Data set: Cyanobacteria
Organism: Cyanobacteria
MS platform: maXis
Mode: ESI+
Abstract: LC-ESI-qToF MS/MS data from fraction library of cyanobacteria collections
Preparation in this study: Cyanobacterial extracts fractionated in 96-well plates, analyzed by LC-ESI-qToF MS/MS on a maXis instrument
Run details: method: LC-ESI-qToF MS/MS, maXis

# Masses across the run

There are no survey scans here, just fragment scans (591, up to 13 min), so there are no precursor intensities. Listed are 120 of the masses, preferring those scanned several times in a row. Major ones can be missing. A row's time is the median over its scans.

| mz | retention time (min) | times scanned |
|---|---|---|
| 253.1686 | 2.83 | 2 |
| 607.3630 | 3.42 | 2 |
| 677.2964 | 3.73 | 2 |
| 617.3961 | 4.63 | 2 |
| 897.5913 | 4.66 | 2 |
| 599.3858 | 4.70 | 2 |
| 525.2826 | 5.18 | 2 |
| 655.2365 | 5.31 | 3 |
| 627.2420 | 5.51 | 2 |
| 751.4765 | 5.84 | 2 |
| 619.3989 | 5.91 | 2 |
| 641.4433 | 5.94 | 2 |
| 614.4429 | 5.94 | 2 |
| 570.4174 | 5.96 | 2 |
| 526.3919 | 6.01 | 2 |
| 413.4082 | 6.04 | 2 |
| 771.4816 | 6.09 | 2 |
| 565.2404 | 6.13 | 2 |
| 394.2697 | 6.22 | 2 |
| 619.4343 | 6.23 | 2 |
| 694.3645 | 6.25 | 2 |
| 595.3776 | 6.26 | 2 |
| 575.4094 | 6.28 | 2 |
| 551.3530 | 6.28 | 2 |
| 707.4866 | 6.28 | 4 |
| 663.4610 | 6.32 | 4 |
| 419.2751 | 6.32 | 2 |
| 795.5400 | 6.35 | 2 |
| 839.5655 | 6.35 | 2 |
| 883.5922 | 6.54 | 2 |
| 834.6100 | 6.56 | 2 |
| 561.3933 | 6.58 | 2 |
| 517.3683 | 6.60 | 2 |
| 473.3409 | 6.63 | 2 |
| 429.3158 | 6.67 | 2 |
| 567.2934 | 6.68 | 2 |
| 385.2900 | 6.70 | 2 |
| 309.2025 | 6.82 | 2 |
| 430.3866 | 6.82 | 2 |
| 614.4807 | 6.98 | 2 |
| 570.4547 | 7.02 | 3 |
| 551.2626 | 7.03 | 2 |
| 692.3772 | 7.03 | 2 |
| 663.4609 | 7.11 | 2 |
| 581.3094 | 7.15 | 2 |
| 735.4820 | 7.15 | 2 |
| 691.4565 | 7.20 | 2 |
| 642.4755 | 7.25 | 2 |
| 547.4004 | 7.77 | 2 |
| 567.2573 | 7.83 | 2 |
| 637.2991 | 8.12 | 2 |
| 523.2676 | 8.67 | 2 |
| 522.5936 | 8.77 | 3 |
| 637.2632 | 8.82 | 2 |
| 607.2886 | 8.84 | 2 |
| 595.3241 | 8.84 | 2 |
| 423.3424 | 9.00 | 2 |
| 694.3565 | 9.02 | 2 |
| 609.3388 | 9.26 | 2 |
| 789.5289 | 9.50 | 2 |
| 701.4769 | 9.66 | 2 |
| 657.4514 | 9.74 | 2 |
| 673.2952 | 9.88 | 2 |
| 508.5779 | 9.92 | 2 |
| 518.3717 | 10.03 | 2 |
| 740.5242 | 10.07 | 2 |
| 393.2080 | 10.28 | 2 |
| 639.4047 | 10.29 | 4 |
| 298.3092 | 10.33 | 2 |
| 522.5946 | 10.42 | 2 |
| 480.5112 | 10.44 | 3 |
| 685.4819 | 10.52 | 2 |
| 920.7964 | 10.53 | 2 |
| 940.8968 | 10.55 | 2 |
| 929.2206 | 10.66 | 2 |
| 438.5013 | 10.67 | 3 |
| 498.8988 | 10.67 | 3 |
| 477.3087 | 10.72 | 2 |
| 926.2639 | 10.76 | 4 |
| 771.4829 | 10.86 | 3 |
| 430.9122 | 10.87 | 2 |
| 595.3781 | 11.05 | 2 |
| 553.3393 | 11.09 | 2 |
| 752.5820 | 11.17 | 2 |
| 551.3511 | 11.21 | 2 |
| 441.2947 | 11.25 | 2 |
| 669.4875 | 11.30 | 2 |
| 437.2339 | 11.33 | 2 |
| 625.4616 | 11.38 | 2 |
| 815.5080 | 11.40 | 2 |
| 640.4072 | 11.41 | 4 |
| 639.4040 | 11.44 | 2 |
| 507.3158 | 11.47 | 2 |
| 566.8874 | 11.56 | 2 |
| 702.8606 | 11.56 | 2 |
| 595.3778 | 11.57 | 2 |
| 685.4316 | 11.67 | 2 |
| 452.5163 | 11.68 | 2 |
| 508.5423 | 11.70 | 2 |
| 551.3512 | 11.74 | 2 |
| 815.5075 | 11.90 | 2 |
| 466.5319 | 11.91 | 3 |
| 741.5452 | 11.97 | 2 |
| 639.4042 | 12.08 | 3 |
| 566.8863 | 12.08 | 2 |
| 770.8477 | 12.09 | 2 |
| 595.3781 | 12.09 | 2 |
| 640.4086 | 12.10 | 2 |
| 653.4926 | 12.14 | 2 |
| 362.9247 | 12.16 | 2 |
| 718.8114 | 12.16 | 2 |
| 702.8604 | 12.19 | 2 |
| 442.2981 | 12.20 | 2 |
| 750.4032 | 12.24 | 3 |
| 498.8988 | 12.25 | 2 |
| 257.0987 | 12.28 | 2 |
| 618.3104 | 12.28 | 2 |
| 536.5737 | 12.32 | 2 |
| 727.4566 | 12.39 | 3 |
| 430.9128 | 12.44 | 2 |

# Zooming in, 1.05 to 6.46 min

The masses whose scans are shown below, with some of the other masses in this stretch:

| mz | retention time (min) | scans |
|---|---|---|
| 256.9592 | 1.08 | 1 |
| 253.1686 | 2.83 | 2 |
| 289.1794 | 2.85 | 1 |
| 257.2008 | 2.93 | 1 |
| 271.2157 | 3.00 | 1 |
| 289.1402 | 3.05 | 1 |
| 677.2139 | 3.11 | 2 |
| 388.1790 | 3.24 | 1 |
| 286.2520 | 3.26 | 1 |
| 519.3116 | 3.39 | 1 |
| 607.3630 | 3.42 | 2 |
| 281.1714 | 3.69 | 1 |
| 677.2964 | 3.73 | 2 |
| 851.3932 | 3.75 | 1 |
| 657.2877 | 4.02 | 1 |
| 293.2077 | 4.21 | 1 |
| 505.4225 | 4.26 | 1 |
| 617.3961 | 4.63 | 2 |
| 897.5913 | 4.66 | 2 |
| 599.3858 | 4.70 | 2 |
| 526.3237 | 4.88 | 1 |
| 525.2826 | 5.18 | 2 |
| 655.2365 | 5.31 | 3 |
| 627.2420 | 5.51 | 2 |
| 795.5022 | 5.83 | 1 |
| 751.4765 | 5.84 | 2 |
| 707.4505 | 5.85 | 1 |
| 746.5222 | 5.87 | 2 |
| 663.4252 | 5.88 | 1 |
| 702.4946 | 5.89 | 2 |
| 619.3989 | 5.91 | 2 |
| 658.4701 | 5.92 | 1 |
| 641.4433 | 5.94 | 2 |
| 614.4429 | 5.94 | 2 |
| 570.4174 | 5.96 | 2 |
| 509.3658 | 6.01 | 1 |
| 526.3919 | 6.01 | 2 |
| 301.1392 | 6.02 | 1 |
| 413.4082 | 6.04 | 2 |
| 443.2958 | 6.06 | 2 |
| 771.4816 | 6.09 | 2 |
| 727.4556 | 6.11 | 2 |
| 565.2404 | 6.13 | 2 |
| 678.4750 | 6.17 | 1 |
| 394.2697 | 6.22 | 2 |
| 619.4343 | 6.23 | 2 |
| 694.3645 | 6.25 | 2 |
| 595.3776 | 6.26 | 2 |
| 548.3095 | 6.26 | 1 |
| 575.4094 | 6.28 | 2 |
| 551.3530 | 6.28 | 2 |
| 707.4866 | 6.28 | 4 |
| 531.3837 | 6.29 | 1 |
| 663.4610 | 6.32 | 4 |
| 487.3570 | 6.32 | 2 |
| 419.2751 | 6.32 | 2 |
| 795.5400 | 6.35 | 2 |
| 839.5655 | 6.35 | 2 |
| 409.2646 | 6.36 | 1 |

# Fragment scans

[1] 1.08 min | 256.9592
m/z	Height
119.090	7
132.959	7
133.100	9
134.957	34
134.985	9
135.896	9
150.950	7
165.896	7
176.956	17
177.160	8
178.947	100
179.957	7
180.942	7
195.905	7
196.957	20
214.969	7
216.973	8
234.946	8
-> Reads as inorganic or metal-containing ion. This scan alone may not settle the call. (p = 0.72)

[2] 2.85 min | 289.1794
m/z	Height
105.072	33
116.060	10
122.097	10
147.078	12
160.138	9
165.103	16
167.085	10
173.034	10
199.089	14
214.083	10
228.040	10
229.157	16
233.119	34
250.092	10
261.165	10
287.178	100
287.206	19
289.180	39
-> Best ion formula, uncertain: C18H25O3+. This scan alone may not settle the call. Some main peaks are unassigned, so the spectrum may be mixed.

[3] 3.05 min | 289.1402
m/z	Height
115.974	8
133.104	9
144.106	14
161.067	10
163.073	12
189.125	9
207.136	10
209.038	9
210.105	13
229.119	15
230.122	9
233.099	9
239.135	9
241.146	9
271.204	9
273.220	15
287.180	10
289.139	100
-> Best ion formula, uncertain: C15H22NaO4+. The call may need more than this one scan.

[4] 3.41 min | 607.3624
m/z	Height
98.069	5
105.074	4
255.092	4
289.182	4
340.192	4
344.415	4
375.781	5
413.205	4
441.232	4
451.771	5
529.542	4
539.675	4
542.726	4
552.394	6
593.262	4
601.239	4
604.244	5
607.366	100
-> Best ion formula, uncertain: C28H56NaO12+. This ion alone may not settle the call.

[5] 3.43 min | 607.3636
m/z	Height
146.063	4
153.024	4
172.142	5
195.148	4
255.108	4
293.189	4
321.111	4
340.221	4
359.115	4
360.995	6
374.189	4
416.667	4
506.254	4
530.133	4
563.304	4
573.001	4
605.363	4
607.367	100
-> Best ion formula, uncertain: C28H56NaO12+. This ion alone may not settle the call.

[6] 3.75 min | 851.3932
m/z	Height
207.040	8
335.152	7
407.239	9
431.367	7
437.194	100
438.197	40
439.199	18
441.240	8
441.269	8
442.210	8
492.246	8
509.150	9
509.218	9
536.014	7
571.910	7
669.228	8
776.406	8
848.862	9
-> Best ion formula, uncertain: C48H60NaO12+. This scan alone may not settle the call. (p = 0.76).
Fragment ions: 207.040 C12H8NaO2+ | 335.152 C18H23O6+ | 441.269 C20H41O10+

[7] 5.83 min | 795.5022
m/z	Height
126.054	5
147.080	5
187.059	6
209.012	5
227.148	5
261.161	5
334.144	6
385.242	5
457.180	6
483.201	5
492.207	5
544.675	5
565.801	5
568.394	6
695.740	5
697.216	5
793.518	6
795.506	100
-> Best ion formula, uncertain: C38H76NaO15+. This ion alone may not settle the call.

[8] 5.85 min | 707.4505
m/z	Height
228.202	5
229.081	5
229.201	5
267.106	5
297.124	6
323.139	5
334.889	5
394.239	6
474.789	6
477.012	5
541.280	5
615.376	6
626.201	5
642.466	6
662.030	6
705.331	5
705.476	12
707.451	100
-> Best ion formula, uncertain: C34H68NaO13+. This ion alone may not settle the call.

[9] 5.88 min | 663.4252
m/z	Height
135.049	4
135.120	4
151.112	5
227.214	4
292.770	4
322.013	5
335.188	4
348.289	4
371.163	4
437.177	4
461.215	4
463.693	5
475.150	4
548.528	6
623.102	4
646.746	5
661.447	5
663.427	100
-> Best ion formula, uncertain: C32H64NaO12+. This ion alone may not settle the call.

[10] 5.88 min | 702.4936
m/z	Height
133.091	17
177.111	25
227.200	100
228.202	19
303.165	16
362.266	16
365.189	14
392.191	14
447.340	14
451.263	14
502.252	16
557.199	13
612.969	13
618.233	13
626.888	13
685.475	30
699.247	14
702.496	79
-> Best ion formula, uncertain: C34H72NO13+. This scan alone may not settle the call.

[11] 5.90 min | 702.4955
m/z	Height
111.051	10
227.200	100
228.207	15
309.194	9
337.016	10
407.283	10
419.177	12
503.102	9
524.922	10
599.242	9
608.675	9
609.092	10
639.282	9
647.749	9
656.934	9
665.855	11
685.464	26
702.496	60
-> Best ion formula, uncertain: C34H72NO13+. This scan alone may not settle the call. (p = 0.51).
Ranked candidates for C34H68O13 [M+NH4]+: CCCCCCCCCCCC(=O)OCCOCCOCCOCCOCCOCCOCCOCCOCCOCCOCCO 33% | other 67%
Fragment ions: 227.200 C14H27O2+ | 419.177 C15H31O13+ | 702.496 C34H72NO13+ precursor

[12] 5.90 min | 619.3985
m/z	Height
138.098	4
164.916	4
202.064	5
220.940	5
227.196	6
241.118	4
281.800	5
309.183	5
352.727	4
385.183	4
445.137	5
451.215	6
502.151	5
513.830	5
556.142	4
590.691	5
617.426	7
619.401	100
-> Best ion formula, uncertain: C30H60NaO11+. This ion alone may not settle the call.

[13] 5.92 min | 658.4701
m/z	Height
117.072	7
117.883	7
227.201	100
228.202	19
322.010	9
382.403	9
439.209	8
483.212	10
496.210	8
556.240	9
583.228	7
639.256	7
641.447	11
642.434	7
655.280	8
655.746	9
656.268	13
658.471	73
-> [M+NH4]+ of C32H64O12; a weak lead is CCCCCCCCCCCC(=O)OCCOCCOCCOCCOCCOCCOCCOCCOCCOCCO or something close to it. This scan alone may not settle the call. (p = 0.60).
Fragment ions: 227.201 C14H27O2+ | 382.403 C25H52NO+ | 641.447 C32H65O12+ | 658.471 C32H68NO12+ precursor

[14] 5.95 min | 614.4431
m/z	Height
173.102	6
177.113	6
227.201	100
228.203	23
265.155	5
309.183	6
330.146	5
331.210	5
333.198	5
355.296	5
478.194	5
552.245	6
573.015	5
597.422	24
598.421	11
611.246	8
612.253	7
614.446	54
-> C30H64NO11+; most likely C30H60O11 as [M+NH4]+. No structure assigned. (p = 0.74).
Ranked candidates for C30H60O11 [M+NH4]+: CCCCCCCCCCCC(=O)OCCOCCOCCOCCOCCOCCOCCOCCOCCO 45% | other 55%
Fragment ions: 177.113 C8H17O4+ | 227.201 C14H27O2+ | 309.183 C21H25O2+ | 331.210 C17H31O6+ | 597.422 C30H61O11+ | 598.421 C29H60NO11+ | 614.446 C30H64NO11+ precursor

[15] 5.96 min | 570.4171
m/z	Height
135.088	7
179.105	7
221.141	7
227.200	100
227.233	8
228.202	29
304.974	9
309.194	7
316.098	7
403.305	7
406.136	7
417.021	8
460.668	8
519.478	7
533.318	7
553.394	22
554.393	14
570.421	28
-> [M+NH4]+ of C28H56O10; a weak lead is CCCCCCCCCCCC(=O)OCCOCCOCCOCCOCCOCCOCCOCCO or something close to it. This scan alone may not settle the call. (p = 0.62).
Fragment ions: 179.105 C11H15O2+ | 227.200 C14H27O2+ | 553.394 C28H57O10+ | 554.393 C27H56NO10+ | 570.421 C28H60NO10+ precursor

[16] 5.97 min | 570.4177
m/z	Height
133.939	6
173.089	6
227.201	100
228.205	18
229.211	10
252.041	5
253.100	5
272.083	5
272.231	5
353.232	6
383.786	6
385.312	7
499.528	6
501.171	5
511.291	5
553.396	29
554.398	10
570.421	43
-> [M+NH4]+ of C28H56O10; a weak lead is CCCCCCCCCCCC(=O)OCCOCCOCCOCCOCCOCCOCCOCCO or something close to it. This scan alone may not settle the call. (p = 0.63).
Fragment ions: 227.201 C14H27O2+ | 553.396 C28H57O10+ | 570.421 C28H60NO10+ precursor

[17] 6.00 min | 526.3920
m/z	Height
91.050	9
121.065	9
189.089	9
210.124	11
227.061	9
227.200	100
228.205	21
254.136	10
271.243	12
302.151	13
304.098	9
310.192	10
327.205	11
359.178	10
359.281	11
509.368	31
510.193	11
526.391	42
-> [M+NH4]+ of C26H52O9; a weak lead is CCCCCCCCCCCC(=O)OCCOCCOCCOCCOCCOCCOCCO or something close to it. This scan alone may not settle the call. (p = 0.61).
Fragment ions: 121.065 C8H9O+ | 227.200 C14H27O2+ | 271.243 C20H31+ | 509.368 C26H53O9+ | 526.391 C26H56NO9+ precursor

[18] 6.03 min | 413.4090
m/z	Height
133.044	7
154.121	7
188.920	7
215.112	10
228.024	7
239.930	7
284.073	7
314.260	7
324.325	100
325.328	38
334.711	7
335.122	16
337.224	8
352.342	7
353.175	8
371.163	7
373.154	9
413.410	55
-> Best ion formula, uncertain: C25H53N2O2+. (p = 0.57).
Ranked candidates for C25H53N2O2 [M]+: CCCCCCCCCCCCCCCCCC(=O)NCCC[N+](C)(C)CCO 45% | other 55%
Fragment ions: 154.121 C9H16NO+ | 324.325 C21H42NO+ | 413.410 C25H53N2O2+ precursor

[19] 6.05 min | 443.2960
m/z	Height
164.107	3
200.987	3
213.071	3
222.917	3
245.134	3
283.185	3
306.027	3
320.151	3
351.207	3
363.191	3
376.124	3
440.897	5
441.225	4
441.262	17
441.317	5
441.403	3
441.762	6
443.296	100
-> Best ion formula, uncertain: C22H44NaO7+. This ion alone may not settle the call.

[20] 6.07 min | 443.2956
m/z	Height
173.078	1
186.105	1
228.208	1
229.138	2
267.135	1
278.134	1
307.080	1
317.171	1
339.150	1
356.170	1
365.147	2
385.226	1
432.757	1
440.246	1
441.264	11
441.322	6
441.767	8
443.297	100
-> Best ion formula, uncertain: C22H44NaO7+. This ion alone may not settle the call.

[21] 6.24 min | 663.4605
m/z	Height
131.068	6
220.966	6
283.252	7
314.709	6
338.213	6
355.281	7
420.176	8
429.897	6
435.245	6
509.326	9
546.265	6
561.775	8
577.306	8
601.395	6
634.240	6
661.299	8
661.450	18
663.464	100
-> Best ion formula, uncertain: C40H64NaO6+. This scan alone may not settle the call.

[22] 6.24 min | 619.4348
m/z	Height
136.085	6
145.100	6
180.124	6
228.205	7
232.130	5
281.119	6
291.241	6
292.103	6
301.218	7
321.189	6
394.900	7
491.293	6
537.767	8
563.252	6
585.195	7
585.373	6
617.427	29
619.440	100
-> Best ion formula, uncertain: C33H61O10+. The selected precursor is its M+2 isotope peak.

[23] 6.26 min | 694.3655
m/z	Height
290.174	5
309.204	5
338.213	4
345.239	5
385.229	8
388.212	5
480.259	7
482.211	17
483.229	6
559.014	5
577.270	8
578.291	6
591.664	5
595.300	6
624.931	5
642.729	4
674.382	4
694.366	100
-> Tentatively palmyramide A, CCCC1OC(=O)C(C(C)C)N=C(O)C(C(C)C)N(C)C(=O)C2CCCN2C(=O)C(Cc2ccccc2)OC(=O)C(C)OC(=O)C1(C)C (C36H53N3O9, [M+Na]+). This scan alone may not settle the call. (p = 0.50).
Ranked candidates for C36H53N3O9 [M+Na]+: palmyramide A, CCCC1OC(=O)C(C(C)C)N=C(O)C(C(C)C)N(C)C(=O)C2CCCN2C(=O)C(Cc2ccccc2)OC(=O)C(C)OC(=O)C1(C)C 50% | other 50%

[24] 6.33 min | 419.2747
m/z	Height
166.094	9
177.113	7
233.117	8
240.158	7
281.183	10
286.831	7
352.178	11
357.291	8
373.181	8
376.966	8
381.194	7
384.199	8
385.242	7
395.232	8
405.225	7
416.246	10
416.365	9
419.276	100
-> Best ion formula, uncertain: C23H40NaO5+. This ion alone may not settle the call.

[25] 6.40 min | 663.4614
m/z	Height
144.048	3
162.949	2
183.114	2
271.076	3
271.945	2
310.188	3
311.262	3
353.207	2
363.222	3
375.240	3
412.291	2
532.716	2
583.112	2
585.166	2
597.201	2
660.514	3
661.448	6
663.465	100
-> Best ion formula, uncertain: C40H64NaO6+. This scan alone may not settle the call.

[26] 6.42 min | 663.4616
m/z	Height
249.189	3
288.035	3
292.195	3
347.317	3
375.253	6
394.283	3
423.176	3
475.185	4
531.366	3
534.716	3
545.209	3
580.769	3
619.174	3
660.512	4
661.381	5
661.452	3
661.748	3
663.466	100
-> Best ion formula, uncertain: C40H64NaO6+. This scan alone may not settle the call.

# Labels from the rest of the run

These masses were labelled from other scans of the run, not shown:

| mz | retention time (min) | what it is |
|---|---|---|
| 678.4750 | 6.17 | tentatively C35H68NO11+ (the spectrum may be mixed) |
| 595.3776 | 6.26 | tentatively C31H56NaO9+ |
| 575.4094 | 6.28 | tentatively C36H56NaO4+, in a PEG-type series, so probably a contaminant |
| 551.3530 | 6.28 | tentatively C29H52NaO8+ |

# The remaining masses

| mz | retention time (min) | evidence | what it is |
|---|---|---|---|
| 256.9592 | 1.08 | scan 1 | probably an inorganic or metal-containing ion |
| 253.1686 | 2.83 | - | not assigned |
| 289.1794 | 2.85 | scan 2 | tentatively C18H25O3+ (the spectrum may be mixed) |
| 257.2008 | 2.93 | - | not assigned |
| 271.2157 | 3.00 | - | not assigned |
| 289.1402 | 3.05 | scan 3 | tentatively C15H22NaO4+ |
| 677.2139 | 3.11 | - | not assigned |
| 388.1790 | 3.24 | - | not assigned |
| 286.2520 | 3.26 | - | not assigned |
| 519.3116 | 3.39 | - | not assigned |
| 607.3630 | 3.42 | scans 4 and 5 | tentatively C28H56NaO12+ |
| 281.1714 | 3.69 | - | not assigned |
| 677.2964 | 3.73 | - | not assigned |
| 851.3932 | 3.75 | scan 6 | tentatively C48H60NaO12+ |
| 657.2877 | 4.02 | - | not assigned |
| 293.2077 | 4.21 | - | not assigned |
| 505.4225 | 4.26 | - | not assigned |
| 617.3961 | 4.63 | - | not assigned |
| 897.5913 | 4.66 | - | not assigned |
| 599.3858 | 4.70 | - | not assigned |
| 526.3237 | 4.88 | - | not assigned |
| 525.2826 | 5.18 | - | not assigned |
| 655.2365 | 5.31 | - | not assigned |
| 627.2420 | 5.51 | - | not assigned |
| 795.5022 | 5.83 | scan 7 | tentatively C38H76NaO15+, in a PEG-type series, so probably a contaminant |
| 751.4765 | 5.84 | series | likely an ethoxylated polymer, in a series 44.026 Da apart in neutral mass |
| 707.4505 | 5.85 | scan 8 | tentatively C34H68NaO13+, in a PEG-type series, so probably a contaminant |
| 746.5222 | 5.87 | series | likely an ethoxylated polymer, in a series 44.026 Da apart in neutral mass |
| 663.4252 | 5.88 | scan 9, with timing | probably [M+Na]+ of the molecule that gives 658.4701 (C32H64O12), usually a lab contaminant |
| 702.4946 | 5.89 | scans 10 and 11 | tentatively C34H72NO13+, in a PEG-type series, so probably a contaminant |
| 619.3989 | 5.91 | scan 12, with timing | probably [M+Na]+ of the molecule that gives 614.4429 (C30H60O11), in a PEG-type series, so probably a contaminant |
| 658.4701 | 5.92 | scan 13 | tentatively CCCCCCCCCCCC(=O)OCCOCCOCCOCCOCCOCCOCCOCCOCCOCCO or an isomer, C32H64O12 [M+NH4]+, usually a lab contaminant |
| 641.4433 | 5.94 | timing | probably [M+H]+ of the molecule that gives 658.4701 (C32H64O12), usually a lab contaminant |
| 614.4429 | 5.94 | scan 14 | probably C30H60O11 [M+NH4]+, in a PEG-type series, so probably a contaminant |
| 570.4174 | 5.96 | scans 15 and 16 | tentatively CCCCCCCCCCCC(=O)OCCOCCOCCOCCOCCOCCOCCOCCO or an isomer, C28H56O10 [M+NH4]+, usually a lab contaminant |
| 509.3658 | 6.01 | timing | probably [M+H]+ of the molecule that gives 526.3919 (tentatively CCCCCCCCCCCC(=O)OCCOCCOCCOCCOCCOCCOCCO or an isomer), usually a lab contaminant |
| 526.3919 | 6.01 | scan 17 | tentatively CCCCCCCCCCCC(=O)OCCOCCOCCOCCOCCOCCOCCO or an isomer, C26H52O9 [M+NH4]+, usually a lab contaminant |
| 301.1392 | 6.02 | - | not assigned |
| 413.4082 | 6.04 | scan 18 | tentatively C25H53N2O2+ |
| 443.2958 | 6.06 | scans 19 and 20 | tentatively C22H44NaO7+ |
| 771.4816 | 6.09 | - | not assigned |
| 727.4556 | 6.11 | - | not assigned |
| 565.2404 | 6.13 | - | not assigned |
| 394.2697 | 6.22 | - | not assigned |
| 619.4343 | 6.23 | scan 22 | perhaps an isotope peak of C33H61O10+, in a PEG-type series, so probably a contaminant |
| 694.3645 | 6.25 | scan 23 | tentatively palmyramide A, C36H53N3O9 [M+Na]+ |
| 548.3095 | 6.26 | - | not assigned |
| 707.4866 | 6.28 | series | likely an ethoxylated polymer, in a series 44.026 Da apart in neutral mass |
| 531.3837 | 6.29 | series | likely an ethoxylated polymer, in a series 44.026 Da apart in neutral mass |
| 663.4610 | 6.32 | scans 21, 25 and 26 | tentatively C40H64NaO6+, in a PEG-type series, so probably a contaminant |
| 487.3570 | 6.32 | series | likely an ethoxylated polymer, in a series 44.026 Da apart in neutral mass |
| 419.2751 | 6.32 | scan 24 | tentatively C23H40NaO5+ |
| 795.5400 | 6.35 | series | likely an ethoxylated polymer, in a series 44.026 Da apart in neutral mass |
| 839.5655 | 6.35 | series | likely an ethoxylated polymer, in a series 44.026 Da apart in neutral mass |
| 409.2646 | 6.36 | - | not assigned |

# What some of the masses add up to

- At 5.92 min, 3 masses probably come from one molecule, tentatively CCCCCCCCCCCC(=O)OCCOCCOCCOCCOCCOCCOCCOCCOCCOCCO or an isomer (C32H64O12), usually a lab contaminant: 658.4701 [M+NH4]+, 641.4433 [M+H]+ and 663.4252 [M+Na]+.
- At 5.94 min, 2 masses probably come from one molecule, C30H60O11, in a PEG-type series, so probably a contaminant: 614.4429 [M+NH4]+ and 619.3989 [M+Na]+.
- At 6.01 min, 2 masses probably come from one molecule, tentatively CCCCCCCCCCCC(=O)OCCOCCOCCOCCOCCOCCOCCO or an isomer (C26H52O9), usually a lab contaminant: 526.3919 [M+NH4]+ and 509.3658 [M+H]+.